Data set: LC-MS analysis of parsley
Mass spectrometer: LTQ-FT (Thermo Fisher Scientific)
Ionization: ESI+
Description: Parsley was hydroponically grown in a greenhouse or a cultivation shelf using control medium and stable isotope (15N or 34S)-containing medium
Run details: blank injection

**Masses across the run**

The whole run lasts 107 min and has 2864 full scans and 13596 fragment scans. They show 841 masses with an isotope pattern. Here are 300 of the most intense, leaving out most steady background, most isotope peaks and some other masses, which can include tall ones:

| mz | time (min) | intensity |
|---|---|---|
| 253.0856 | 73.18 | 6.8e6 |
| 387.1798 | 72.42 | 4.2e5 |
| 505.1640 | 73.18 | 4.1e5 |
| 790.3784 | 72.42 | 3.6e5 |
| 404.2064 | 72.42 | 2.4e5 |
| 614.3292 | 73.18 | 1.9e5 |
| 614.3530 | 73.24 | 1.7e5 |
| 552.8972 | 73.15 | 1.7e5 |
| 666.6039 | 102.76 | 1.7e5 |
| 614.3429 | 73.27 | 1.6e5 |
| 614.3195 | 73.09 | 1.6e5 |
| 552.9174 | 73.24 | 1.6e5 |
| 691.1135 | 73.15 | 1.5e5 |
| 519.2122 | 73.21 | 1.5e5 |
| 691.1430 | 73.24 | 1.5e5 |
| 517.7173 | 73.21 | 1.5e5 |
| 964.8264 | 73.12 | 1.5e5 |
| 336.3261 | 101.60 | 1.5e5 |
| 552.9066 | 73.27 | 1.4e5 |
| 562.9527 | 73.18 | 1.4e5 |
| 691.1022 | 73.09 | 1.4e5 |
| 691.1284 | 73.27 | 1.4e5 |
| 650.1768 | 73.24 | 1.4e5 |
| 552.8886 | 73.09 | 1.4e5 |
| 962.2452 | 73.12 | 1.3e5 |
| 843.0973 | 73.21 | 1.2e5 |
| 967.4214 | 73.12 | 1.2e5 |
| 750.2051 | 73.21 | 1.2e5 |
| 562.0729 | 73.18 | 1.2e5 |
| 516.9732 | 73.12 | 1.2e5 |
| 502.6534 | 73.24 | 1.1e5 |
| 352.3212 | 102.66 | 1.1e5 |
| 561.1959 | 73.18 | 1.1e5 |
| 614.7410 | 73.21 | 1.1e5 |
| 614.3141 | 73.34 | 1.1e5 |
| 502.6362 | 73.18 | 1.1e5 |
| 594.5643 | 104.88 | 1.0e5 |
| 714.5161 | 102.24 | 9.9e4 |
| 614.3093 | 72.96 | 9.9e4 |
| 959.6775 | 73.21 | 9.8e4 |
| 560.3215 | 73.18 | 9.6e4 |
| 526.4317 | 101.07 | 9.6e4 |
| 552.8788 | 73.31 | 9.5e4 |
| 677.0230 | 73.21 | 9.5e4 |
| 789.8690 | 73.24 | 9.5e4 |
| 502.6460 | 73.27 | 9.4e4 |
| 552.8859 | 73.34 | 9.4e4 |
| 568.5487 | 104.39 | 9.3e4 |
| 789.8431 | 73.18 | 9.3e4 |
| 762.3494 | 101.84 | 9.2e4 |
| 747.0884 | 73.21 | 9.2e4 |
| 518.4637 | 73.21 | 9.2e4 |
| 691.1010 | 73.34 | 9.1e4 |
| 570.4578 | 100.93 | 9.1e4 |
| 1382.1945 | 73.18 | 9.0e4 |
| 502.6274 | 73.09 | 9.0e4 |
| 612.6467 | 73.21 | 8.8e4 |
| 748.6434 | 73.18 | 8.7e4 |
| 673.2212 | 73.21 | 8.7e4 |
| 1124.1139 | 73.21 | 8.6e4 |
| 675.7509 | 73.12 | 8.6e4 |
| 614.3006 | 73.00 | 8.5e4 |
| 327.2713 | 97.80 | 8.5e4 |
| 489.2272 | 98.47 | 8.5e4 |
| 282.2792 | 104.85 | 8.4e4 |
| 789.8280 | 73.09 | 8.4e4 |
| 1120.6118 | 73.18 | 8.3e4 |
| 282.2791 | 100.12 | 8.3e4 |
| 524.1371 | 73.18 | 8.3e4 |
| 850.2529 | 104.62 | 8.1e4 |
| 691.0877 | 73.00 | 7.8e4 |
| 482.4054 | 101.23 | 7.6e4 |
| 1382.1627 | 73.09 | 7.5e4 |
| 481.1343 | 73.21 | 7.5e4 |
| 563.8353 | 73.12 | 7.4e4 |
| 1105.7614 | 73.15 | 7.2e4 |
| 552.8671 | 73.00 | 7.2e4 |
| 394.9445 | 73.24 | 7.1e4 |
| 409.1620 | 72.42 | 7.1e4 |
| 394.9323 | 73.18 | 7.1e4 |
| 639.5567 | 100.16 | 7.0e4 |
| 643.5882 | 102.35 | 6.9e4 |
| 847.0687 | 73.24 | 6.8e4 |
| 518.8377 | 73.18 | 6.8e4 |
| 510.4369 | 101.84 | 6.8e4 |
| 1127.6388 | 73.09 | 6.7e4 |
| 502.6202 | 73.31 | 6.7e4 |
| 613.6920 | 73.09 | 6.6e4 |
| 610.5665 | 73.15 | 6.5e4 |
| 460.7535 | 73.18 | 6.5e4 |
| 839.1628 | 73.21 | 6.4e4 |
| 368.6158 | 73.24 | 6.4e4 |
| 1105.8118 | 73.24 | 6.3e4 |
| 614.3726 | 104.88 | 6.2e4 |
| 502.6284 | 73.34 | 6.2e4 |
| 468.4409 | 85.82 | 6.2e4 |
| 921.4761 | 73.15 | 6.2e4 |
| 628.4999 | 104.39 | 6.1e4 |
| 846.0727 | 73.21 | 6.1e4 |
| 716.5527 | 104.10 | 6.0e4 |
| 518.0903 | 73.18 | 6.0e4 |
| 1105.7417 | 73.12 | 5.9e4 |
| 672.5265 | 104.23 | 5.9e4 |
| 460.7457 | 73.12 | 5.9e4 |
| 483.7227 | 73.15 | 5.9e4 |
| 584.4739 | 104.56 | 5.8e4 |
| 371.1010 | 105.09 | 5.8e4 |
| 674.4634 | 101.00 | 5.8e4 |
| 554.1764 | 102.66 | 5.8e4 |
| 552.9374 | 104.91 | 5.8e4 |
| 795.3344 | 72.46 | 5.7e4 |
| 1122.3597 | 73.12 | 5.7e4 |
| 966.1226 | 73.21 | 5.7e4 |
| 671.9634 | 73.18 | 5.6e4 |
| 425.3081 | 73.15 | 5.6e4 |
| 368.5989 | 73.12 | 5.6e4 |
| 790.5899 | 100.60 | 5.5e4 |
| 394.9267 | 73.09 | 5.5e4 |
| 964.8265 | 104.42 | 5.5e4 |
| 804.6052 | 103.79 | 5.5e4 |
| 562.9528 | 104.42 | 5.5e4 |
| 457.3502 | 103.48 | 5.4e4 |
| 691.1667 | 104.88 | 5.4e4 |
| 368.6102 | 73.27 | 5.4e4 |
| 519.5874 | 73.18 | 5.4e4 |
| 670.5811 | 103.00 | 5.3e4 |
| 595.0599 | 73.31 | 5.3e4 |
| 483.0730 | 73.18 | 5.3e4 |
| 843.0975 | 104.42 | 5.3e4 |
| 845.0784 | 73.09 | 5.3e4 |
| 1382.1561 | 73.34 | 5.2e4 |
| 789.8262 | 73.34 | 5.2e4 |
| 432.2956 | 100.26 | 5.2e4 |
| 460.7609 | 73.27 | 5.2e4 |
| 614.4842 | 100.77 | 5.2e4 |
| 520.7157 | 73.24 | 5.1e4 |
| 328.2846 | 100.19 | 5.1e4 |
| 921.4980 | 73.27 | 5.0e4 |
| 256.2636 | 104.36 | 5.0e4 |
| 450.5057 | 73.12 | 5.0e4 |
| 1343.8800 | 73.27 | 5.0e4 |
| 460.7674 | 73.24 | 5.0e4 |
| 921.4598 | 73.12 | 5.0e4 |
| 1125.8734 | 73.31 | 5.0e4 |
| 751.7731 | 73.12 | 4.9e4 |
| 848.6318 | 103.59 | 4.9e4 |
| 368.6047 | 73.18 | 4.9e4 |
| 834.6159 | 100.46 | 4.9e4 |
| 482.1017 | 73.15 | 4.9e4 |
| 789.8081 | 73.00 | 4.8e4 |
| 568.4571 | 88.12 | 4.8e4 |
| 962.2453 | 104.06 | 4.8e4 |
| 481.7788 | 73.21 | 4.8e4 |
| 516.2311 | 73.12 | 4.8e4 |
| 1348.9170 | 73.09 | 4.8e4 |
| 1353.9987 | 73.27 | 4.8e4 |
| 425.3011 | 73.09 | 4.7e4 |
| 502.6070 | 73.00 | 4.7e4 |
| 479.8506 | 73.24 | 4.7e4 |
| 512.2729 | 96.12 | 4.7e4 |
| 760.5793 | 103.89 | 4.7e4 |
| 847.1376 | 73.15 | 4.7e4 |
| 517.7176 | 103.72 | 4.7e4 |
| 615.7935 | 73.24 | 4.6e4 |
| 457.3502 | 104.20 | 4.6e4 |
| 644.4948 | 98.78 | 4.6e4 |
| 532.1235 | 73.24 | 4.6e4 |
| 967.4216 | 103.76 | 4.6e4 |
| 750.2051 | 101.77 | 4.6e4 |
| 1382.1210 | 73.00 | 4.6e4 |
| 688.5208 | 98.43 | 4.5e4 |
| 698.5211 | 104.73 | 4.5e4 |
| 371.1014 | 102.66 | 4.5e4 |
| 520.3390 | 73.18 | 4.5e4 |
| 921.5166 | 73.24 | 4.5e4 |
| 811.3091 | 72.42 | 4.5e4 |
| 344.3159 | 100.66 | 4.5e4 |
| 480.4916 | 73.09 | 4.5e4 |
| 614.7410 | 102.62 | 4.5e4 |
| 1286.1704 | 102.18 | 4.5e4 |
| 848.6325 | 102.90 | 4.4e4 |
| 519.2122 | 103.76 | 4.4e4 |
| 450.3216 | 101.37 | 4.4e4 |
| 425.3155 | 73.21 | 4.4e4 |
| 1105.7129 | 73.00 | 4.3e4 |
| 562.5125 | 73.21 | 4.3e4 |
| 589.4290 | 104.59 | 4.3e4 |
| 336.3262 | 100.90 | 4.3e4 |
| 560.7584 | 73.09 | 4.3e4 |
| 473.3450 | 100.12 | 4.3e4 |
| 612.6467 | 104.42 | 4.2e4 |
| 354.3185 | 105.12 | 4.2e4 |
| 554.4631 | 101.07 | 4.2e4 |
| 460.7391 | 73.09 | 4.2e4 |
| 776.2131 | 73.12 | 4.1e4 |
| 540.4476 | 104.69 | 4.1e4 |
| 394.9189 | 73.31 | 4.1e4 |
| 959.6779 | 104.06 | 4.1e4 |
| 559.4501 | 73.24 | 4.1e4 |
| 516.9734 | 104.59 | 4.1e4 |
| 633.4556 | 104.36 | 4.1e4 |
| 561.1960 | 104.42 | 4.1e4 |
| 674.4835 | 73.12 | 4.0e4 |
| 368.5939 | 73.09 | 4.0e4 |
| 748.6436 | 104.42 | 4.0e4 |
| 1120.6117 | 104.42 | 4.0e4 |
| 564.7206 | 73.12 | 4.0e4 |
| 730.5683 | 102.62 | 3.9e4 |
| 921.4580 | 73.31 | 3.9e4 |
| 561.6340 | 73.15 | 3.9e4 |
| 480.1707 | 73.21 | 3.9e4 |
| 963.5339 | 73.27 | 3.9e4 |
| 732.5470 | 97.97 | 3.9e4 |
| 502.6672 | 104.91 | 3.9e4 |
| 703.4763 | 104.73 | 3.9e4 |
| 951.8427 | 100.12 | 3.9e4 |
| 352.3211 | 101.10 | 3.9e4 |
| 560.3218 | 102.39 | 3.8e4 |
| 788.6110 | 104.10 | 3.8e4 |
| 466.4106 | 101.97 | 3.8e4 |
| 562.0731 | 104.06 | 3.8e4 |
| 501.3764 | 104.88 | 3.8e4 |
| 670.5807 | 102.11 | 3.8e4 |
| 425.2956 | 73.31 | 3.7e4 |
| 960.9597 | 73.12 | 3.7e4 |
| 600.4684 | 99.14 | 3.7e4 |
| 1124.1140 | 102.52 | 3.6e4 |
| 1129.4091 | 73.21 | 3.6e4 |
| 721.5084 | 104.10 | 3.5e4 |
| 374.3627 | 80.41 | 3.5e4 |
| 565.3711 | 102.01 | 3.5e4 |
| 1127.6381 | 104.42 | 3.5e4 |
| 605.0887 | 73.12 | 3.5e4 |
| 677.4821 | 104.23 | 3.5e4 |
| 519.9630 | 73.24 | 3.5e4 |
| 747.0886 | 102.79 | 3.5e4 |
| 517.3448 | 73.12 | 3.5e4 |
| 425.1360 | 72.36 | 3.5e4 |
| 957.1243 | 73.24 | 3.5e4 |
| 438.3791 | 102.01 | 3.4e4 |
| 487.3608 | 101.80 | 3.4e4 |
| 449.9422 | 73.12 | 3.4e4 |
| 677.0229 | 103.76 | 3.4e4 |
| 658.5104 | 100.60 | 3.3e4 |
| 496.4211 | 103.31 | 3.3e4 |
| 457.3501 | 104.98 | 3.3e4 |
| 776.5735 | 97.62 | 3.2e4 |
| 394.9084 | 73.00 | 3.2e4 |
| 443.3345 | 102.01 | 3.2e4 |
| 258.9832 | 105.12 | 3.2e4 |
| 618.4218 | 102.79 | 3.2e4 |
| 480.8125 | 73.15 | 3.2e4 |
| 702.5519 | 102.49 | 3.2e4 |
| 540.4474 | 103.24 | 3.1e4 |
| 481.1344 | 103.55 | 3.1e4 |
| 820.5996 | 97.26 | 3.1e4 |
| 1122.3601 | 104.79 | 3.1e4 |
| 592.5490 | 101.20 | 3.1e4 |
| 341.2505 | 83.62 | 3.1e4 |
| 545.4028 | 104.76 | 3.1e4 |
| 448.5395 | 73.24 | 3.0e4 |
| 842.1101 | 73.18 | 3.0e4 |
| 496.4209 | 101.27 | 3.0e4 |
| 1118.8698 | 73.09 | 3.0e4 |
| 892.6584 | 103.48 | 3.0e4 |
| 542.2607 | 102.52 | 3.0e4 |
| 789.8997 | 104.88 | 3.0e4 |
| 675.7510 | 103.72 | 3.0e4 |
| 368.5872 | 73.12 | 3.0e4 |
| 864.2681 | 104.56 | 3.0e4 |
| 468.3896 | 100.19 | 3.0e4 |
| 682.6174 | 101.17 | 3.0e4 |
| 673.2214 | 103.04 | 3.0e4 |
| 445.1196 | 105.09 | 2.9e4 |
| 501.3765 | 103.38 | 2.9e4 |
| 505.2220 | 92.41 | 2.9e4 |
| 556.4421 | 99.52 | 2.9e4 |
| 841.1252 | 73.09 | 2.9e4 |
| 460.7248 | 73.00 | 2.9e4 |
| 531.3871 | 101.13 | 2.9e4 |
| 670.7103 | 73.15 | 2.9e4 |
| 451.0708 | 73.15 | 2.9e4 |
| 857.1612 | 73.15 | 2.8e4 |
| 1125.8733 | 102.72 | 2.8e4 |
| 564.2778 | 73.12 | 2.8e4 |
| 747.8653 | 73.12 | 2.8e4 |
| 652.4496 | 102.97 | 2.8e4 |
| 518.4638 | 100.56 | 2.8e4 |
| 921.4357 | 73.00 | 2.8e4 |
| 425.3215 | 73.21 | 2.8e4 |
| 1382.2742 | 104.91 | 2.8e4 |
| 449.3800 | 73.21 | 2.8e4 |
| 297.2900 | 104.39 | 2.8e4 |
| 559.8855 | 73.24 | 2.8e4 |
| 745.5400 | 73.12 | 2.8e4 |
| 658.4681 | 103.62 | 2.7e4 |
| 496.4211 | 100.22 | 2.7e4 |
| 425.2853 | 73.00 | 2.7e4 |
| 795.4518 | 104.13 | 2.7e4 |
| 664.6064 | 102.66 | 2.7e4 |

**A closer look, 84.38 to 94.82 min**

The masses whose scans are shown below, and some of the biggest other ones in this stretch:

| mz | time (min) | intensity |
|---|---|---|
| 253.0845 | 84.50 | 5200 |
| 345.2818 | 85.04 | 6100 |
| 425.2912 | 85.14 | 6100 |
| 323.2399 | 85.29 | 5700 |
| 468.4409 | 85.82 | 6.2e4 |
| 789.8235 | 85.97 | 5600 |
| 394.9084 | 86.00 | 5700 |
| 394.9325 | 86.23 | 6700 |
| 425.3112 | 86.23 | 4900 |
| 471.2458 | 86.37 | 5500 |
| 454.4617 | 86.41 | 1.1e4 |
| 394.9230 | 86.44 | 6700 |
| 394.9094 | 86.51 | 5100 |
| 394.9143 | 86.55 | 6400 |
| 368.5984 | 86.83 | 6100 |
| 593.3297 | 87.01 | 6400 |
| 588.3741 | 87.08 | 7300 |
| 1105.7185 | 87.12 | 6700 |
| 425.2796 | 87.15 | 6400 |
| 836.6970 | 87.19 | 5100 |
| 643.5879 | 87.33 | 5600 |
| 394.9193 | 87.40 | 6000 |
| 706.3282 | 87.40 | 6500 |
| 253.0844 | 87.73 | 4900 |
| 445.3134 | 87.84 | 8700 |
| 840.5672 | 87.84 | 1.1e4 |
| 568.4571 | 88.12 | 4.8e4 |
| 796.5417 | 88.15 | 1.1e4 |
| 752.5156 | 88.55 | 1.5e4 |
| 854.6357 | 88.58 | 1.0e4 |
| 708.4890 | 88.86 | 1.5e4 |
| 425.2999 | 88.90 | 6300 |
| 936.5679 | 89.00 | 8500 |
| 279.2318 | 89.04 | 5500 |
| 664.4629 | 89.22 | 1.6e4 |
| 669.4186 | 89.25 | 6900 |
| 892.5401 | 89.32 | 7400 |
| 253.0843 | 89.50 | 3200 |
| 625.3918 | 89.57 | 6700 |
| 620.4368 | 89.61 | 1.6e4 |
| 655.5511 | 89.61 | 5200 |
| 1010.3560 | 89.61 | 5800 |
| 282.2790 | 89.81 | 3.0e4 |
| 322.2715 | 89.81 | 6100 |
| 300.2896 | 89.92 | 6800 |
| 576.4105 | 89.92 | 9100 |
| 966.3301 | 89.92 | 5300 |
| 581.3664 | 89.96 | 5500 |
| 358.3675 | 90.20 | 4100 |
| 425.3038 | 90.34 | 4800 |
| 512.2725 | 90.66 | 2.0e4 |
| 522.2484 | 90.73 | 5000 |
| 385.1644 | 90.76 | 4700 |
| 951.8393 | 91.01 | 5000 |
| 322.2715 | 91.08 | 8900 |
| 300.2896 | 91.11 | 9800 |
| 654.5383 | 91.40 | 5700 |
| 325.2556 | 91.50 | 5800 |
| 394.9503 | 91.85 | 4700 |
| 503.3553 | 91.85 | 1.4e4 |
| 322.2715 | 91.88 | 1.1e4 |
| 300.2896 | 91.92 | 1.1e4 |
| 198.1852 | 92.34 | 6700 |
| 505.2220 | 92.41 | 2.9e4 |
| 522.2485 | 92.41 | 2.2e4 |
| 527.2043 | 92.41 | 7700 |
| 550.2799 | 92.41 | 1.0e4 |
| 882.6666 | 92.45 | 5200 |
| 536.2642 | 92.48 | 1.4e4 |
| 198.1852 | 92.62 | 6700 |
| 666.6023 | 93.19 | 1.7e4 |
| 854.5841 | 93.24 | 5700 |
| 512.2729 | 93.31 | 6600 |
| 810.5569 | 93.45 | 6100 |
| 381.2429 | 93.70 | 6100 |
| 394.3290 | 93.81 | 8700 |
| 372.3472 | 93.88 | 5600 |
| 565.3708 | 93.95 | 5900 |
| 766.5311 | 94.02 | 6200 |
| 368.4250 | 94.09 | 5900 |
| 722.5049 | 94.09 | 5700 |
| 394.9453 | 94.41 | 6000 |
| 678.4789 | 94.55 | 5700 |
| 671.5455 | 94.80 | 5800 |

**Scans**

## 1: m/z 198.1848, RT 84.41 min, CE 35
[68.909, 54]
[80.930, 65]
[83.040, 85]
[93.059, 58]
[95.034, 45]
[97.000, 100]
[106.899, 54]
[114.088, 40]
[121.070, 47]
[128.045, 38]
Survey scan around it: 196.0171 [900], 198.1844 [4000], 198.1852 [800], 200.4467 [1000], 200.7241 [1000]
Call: Ion formula probably C12H24NO+. Some main peaks are unassigned, so the spectrum may be mixed.

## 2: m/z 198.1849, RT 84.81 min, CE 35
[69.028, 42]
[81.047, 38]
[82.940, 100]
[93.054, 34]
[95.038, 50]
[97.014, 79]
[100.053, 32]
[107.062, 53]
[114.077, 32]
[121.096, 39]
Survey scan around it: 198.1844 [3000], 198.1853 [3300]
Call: Ion formula probably C12H24NO+. Some main peaks are unassigned, so the spectrum may be mixed.

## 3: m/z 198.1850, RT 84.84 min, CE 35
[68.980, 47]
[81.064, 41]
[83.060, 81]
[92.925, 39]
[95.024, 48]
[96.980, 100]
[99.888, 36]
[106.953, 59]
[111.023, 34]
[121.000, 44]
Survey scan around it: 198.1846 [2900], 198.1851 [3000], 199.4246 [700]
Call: No confident formula. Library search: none.

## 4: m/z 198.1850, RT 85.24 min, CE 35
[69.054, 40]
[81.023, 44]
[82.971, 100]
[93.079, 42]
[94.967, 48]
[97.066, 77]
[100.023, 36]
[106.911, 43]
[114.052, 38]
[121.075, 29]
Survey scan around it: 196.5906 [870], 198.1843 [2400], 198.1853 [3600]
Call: Ion formula probably C12H24NO+. Some main peaks are unassigned, so the spectrum may be mixed.

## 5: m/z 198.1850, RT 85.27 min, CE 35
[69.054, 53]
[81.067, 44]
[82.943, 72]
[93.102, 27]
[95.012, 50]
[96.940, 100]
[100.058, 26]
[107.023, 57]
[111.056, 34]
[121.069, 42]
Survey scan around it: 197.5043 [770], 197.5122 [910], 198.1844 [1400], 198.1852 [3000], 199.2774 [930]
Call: No confident formula. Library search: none. The spectrum may be mixed.

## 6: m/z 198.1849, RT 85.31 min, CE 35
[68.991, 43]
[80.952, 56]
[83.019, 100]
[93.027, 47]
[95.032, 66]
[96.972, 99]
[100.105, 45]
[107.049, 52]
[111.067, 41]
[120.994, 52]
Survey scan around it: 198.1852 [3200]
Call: No confident formula. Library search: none.

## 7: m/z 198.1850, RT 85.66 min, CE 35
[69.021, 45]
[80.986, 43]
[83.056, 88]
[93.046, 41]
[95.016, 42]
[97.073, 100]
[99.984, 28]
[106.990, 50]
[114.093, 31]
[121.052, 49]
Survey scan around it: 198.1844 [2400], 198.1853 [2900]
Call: Ion formula probably C12H24NO+. Some main peaks are unassigned, so the spectrum may be mixed.

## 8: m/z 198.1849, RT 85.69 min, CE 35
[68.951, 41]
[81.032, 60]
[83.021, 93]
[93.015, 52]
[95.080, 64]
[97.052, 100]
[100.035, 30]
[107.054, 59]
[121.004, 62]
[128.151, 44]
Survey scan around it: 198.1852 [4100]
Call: Ion formula probably C12H24NO+. Some main peaks are unassigned, so the spectrum may be mixed.

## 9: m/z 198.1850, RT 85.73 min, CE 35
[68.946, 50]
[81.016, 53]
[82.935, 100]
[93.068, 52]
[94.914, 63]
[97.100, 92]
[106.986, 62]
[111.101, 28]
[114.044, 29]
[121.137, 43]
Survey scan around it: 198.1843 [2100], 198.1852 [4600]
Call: Ion formula probably C12H24NO+. Some main peaks are unassigned, so the spectrum may be mixed.

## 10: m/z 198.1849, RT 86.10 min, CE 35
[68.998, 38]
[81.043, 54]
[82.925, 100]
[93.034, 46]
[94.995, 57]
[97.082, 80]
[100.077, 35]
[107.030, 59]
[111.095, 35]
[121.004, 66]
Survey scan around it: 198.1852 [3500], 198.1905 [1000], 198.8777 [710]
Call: Ion formula probably C12H24NO+. Some main peaks are unassigned, so the spectrum may be mixed.

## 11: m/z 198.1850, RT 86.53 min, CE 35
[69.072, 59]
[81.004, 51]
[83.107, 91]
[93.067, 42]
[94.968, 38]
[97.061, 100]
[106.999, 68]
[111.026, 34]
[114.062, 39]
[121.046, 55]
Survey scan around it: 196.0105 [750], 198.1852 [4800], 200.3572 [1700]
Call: Ion formula probably C12H24NO+. Some main peaks are unassigned, so the spectrum may be mixed.

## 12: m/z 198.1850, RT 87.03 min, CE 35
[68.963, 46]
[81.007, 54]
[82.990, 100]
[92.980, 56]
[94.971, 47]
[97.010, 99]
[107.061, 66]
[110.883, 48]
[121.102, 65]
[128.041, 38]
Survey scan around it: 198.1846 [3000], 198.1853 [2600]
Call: Ion formula probably C12H24NO+. Some main peaks are unassigned, so the spectrum may be mixed.

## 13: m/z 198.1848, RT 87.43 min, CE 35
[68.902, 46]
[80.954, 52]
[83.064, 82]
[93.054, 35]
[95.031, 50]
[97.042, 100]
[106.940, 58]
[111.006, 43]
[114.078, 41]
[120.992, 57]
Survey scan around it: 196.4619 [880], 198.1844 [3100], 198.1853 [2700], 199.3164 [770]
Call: Ion formula probably C12H24NO+. Some main peaks are unassigned, so the spectrum may be mixed.

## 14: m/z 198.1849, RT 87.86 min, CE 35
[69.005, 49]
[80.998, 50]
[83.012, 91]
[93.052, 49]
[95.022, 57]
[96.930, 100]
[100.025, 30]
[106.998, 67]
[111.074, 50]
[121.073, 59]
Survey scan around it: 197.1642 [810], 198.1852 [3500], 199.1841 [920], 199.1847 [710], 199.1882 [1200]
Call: No confident formula. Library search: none.

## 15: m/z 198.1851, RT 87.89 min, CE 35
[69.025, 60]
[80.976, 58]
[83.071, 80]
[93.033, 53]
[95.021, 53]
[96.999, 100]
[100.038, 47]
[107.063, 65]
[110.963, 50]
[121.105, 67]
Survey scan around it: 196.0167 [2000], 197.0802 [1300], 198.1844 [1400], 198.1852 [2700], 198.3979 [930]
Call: Ion formula probably C12H24NO+. Some main peaks are unassigned, so the spectrum may be mixed.

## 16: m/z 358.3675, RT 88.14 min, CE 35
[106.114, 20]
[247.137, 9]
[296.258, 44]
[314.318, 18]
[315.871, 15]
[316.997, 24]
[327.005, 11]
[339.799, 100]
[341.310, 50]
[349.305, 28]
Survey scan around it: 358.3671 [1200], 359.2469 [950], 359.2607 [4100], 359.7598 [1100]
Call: Ion formula probably C22H48NO2+. Some main peaks are unassigned, so the spectrum may be mixed.

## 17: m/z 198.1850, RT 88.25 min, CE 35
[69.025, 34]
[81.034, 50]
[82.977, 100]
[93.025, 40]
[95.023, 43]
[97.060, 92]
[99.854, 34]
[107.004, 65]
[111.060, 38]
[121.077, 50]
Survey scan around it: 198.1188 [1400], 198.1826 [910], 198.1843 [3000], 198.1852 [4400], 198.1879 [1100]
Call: Ion formula probably C12H24NO+. Some main peaks are unassigned, so the spectrum may be mixed. The spectrum may be mixed.

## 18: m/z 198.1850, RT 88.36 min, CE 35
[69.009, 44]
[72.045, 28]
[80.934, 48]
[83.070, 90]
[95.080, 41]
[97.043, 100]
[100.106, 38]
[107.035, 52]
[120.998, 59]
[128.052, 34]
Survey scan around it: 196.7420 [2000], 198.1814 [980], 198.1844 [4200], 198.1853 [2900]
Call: No confident formula. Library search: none.

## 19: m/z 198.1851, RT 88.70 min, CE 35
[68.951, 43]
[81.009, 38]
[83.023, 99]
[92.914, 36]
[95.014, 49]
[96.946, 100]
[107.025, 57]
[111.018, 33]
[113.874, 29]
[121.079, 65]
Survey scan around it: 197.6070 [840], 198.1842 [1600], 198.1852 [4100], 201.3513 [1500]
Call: Ion formula probably C12H24NO+. Some main peaks are unassigned, so the spectrum may be mixed.

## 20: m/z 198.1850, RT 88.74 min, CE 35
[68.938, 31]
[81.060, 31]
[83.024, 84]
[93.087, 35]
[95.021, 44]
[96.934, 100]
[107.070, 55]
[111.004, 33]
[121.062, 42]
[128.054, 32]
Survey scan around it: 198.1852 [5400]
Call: Ion formula probably C12H24NO+. Some main peaks are unassigned, so the spectrum may be mixed.

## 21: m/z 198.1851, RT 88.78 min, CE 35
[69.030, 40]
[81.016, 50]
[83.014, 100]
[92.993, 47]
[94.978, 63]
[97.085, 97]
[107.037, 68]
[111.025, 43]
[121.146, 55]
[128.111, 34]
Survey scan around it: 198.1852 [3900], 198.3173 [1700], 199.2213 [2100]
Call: Ion formula probably C12H24NO+. Some main peaks are unassigned, so the spectrum may be mixed.

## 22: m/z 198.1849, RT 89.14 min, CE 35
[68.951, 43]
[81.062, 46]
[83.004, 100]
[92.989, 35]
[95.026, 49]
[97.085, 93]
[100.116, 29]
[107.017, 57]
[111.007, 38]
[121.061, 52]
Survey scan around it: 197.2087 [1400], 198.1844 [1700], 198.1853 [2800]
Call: Ion formula probably C12H24NO+. Some main peaks are unassigned, so the spectrum may be mixed.

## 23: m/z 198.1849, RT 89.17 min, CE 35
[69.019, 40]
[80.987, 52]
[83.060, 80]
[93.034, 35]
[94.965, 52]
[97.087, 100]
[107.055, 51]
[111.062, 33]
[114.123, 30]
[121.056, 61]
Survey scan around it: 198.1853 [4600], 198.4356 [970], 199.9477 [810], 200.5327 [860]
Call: Ion formula probably C12H24NO+. Some main peaks are unassigned, so the spectrum may be mixed.

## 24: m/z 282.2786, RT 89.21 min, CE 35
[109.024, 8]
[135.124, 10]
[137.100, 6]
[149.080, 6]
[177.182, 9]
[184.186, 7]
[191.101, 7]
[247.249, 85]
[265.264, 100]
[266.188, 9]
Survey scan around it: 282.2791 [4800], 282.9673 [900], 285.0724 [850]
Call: Ion formula C18H36NO+; adduct and structure open. A better scan would help confirm this. Some main peaks are unassigned, so the spectrum may be mixed.

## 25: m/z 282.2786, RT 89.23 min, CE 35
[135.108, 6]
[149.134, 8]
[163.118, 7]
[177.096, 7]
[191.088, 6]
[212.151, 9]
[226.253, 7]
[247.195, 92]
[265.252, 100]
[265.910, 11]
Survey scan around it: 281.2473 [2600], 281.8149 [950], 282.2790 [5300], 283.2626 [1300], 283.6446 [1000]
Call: Ion formula C18H36NO+; adduct and structure open. Some main peaks are unassigned, so the spectrum may be mixed.

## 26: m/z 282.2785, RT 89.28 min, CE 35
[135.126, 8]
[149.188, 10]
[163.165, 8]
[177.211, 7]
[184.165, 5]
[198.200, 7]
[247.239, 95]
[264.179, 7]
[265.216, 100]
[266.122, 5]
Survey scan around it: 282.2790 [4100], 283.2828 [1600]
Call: Ion formula C18H36NO+; adduct and structure open. A better scan would help confirm this. Some main peaks are unassigned, so the spectrum may be mixed.

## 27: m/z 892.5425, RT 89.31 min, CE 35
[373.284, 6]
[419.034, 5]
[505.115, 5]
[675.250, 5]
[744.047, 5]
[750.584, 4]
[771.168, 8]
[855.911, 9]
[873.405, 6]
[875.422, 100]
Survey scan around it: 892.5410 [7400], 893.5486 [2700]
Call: Ion formula probably C48H78NO14+. Some main peaks are unassigned, so the spectrum may be mixed.

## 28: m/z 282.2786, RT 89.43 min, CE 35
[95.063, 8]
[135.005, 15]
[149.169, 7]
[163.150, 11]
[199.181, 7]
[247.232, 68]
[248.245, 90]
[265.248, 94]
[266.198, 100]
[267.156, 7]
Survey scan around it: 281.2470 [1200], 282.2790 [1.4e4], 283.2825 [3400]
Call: Ion formula probably C18H36NO+. Some main peaks are unassigned, so the spectrum may be mixed.

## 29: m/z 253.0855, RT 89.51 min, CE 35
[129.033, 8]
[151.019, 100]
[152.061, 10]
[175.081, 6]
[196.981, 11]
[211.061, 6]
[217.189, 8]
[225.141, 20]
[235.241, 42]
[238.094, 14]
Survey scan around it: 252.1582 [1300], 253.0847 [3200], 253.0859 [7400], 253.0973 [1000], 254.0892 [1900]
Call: Ion formula probably C16H13O3+.
Peak assignments: 129.033: C9H5O+

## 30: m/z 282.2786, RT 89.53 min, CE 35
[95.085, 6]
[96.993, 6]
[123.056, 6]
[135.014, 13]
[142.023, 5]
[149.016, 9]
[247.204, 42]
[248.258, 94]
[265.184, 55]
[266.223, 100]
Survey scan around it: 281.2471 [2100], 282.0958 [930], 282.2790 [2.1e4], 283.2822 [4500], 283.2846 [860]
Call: Ion formula C18H36NO+; adduct and structure open. A better scan would help confirm this. Some main peaks are unassigned, so the spectrum may be mixed.

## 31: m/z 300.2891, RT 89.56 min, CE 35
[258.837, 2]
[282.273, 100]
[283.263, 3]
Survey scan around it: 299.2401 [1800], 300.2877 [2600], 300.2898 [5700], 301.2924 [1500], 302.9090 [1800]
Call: Ion formula C18H38NO2+; adduct and structure open. Some main peaks are unassigned, so the spectrum may be mixed.

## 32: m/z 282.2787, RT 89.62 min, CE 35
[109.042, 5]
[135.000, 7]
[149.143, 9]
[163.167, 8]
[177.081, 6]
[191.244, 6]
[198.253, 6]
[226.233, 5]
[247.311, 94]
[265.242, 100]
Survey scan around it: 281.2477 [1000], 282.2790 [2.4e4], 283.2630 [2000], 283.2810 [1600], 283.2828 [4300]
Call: Ion formula probably C18H36NO+.

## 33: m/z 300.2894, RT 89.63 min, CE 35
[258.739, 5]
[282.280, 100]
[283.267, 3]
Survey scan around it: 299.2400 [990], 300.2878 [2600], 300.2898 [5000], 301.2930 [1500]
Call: Ion formula C18H38NO2+; adduct and structure open.
Peak assignments: 282.280: C18H36NO+ loss of H2O

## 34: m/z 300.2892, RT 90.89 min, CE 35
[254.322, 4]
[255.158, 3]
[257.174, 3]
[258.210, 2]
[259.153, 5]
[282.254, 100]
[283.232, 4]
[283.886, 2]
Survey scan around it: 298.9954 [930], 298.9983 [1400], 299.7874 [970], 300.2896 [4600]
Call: Ion formula C18H38NO2+; adduct and structure open.

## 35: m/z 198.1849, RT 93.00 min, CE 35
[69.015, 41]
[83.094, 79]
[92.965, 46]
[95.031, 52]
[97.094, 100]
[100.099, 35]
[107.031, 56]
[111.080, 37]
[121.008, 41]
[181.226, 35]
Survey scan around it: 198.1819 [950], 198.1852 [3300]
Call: Ion formula probably C12H24NO+. Some main peaks are unassigned, so the spectrum may be mixed.

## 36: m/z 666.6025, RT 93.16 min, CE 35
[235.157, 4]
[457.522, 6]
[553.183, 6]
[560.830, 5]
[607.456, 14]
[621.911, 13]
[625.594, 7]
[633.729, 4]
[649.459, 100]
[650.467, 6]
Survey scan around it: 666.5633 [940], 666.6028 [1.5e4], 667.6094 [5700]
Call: Ion formula probably C41H80NO5+. A better scan would help confirm this. Some main peaks are unassigned, so the spectrum may be mixed.

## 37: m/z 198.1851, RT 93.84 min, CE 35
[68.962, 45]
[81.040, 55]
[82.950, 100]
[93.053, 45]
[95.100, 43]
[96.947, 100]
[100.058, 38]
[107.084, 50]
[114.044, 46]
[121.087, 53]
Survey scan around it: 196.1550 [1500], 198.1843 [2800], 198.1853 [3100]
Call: Ion formula probably C12H24NO+. Some main peaks are unassigned, so the spectrum may be mixed.

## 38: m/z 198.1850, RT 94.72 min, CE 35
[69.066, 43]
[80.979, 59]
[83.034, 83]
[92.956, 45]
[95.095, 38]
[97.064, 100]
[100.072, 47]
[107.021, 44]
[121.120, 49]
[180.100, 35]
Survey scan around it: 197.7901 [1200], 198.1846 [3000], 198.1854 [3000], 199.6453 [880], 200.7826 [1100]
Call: Ion formula probably C12H24NO+. Some main peaks are unassigned, so the spectrum may be mixed. The spectrum may be mixed.

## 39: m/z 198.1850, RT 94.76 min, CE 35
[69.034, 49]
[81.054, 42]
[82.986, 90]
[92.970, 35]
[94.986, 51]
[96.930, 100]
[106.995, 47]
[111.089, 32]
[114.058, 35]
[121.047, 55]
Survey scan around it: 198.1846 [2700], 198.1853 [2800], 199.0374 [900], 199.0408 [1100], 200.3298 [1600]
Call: Ion formula probably C12H24NO+. Some main peaks are unassigned, so the spectrum may be mixed.

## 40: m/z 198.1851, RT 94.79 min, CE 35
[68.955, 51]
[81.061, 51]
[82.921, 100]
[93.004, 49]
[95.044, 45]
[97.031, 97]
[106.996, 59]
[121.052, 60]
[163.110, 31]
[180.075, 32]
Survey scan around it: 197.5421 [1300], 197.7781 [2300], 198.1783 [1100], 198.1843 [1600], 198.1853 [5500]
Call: Ion formula probably C12H24NO+. A better scan would help confirm this. Some main peaks are unassigned, so the spectrum may be mixed. The spectrum may be mixed.

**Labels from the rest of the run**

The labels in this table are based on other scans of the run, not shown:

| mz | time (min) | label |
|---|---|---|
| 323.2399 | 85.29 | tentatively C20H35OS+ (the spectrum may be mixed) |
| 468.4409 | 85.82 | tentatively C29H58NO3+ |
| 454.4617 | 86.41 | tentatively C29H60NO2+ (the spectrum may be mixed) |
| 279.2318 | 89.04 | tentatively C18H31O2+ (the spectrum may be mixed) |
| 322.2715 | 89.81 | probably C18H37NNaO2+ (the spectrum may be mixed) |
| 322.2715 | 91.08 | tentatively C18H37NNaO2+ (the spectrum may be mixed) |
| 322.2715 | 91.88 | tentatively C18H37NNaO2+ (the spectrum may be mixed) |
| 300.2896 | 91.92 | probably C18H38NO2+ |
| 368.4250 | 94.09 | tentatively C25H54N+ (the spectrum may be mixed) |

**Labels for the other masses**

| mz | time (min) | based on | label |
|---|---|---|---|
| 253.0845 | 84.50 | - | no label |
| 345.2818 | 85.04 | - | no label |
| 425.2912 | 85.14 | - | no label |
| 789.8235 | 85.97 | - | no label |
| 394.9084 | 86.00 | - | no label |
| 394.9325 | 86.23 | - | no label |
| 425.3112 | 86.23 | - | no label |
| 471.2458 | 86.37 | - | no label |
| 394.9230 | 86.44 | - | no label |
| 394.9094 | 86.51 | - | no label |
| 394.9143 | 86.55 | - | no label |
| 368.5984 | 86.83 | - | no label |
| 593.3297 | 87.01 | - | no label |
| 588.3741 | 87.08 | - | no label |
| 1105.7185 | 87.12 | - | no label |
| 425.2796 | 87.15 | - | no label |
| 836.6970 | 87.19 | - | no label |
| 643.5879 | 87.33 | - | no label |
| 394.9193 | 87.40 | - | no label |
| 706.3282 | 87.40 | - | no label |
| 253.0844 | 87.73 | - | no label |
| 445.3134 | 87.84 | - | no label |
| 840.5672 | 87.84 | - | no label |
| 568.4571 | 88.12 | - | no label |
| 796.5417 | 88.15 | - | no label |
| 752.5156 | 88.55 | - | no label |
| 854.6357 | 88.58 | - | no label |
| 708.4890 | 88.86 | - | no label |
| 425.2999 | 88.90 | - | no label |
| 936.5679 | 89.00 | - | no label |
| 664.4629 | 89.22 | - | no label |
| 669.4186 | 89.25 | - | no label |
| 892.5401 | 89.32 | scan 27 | tentatively C48H78NO14+ (the spectrum may be mixed) |
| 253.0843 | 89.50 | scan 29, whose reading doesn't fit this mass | no label |
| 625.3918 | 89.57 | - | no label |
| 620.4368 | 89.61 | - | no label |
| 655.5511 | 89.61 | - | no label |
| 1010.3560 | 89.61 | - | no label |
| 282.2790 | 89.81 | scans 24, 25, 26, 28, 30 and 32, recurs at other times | probably C18H36NO+ (the spectrum may be mixed) (perhaps background, or a peak's tail) |
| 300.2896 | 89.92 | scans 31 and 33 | probably C18H38NO2+ (the spectrum may be mixed) |
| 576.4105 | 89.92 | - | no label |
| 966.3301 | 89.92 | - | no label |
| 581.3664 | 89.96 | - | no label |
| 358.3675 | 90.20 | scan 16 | tentatively C22H48NO2+ (the spectrum may be mixed) |
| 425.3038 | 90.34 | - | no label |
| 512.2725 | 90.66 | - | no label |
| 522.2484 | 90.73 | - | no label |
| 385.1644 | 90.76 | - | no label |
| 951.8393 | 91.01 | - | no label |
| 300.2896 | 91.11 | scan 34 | C18H38NO2+ |
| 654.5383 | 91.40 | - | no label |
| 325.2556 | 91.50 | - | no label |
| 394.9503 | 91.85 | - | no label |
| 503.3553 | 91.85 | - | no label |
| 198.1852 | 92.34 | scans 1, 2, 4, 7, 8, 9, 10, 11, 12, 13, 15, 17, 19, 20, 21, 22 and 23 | tentatively C12H24NO+ (the spectrum may be mixed) |
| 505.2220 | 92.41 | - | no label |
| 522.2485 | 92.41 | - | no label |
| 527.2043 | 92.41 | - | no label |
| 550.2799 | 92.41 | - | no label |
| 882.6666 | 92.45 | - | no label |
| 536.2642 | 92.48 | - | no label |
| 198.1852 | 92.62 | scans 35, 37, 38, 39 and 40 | tentatively C12H24NO+ (the spectrum may be mixed) |
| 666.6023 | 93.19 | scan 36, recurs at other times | tentatively C41H80NO5+ (the spectrum may be mixed) (perhaps background, or a peak's tail) |
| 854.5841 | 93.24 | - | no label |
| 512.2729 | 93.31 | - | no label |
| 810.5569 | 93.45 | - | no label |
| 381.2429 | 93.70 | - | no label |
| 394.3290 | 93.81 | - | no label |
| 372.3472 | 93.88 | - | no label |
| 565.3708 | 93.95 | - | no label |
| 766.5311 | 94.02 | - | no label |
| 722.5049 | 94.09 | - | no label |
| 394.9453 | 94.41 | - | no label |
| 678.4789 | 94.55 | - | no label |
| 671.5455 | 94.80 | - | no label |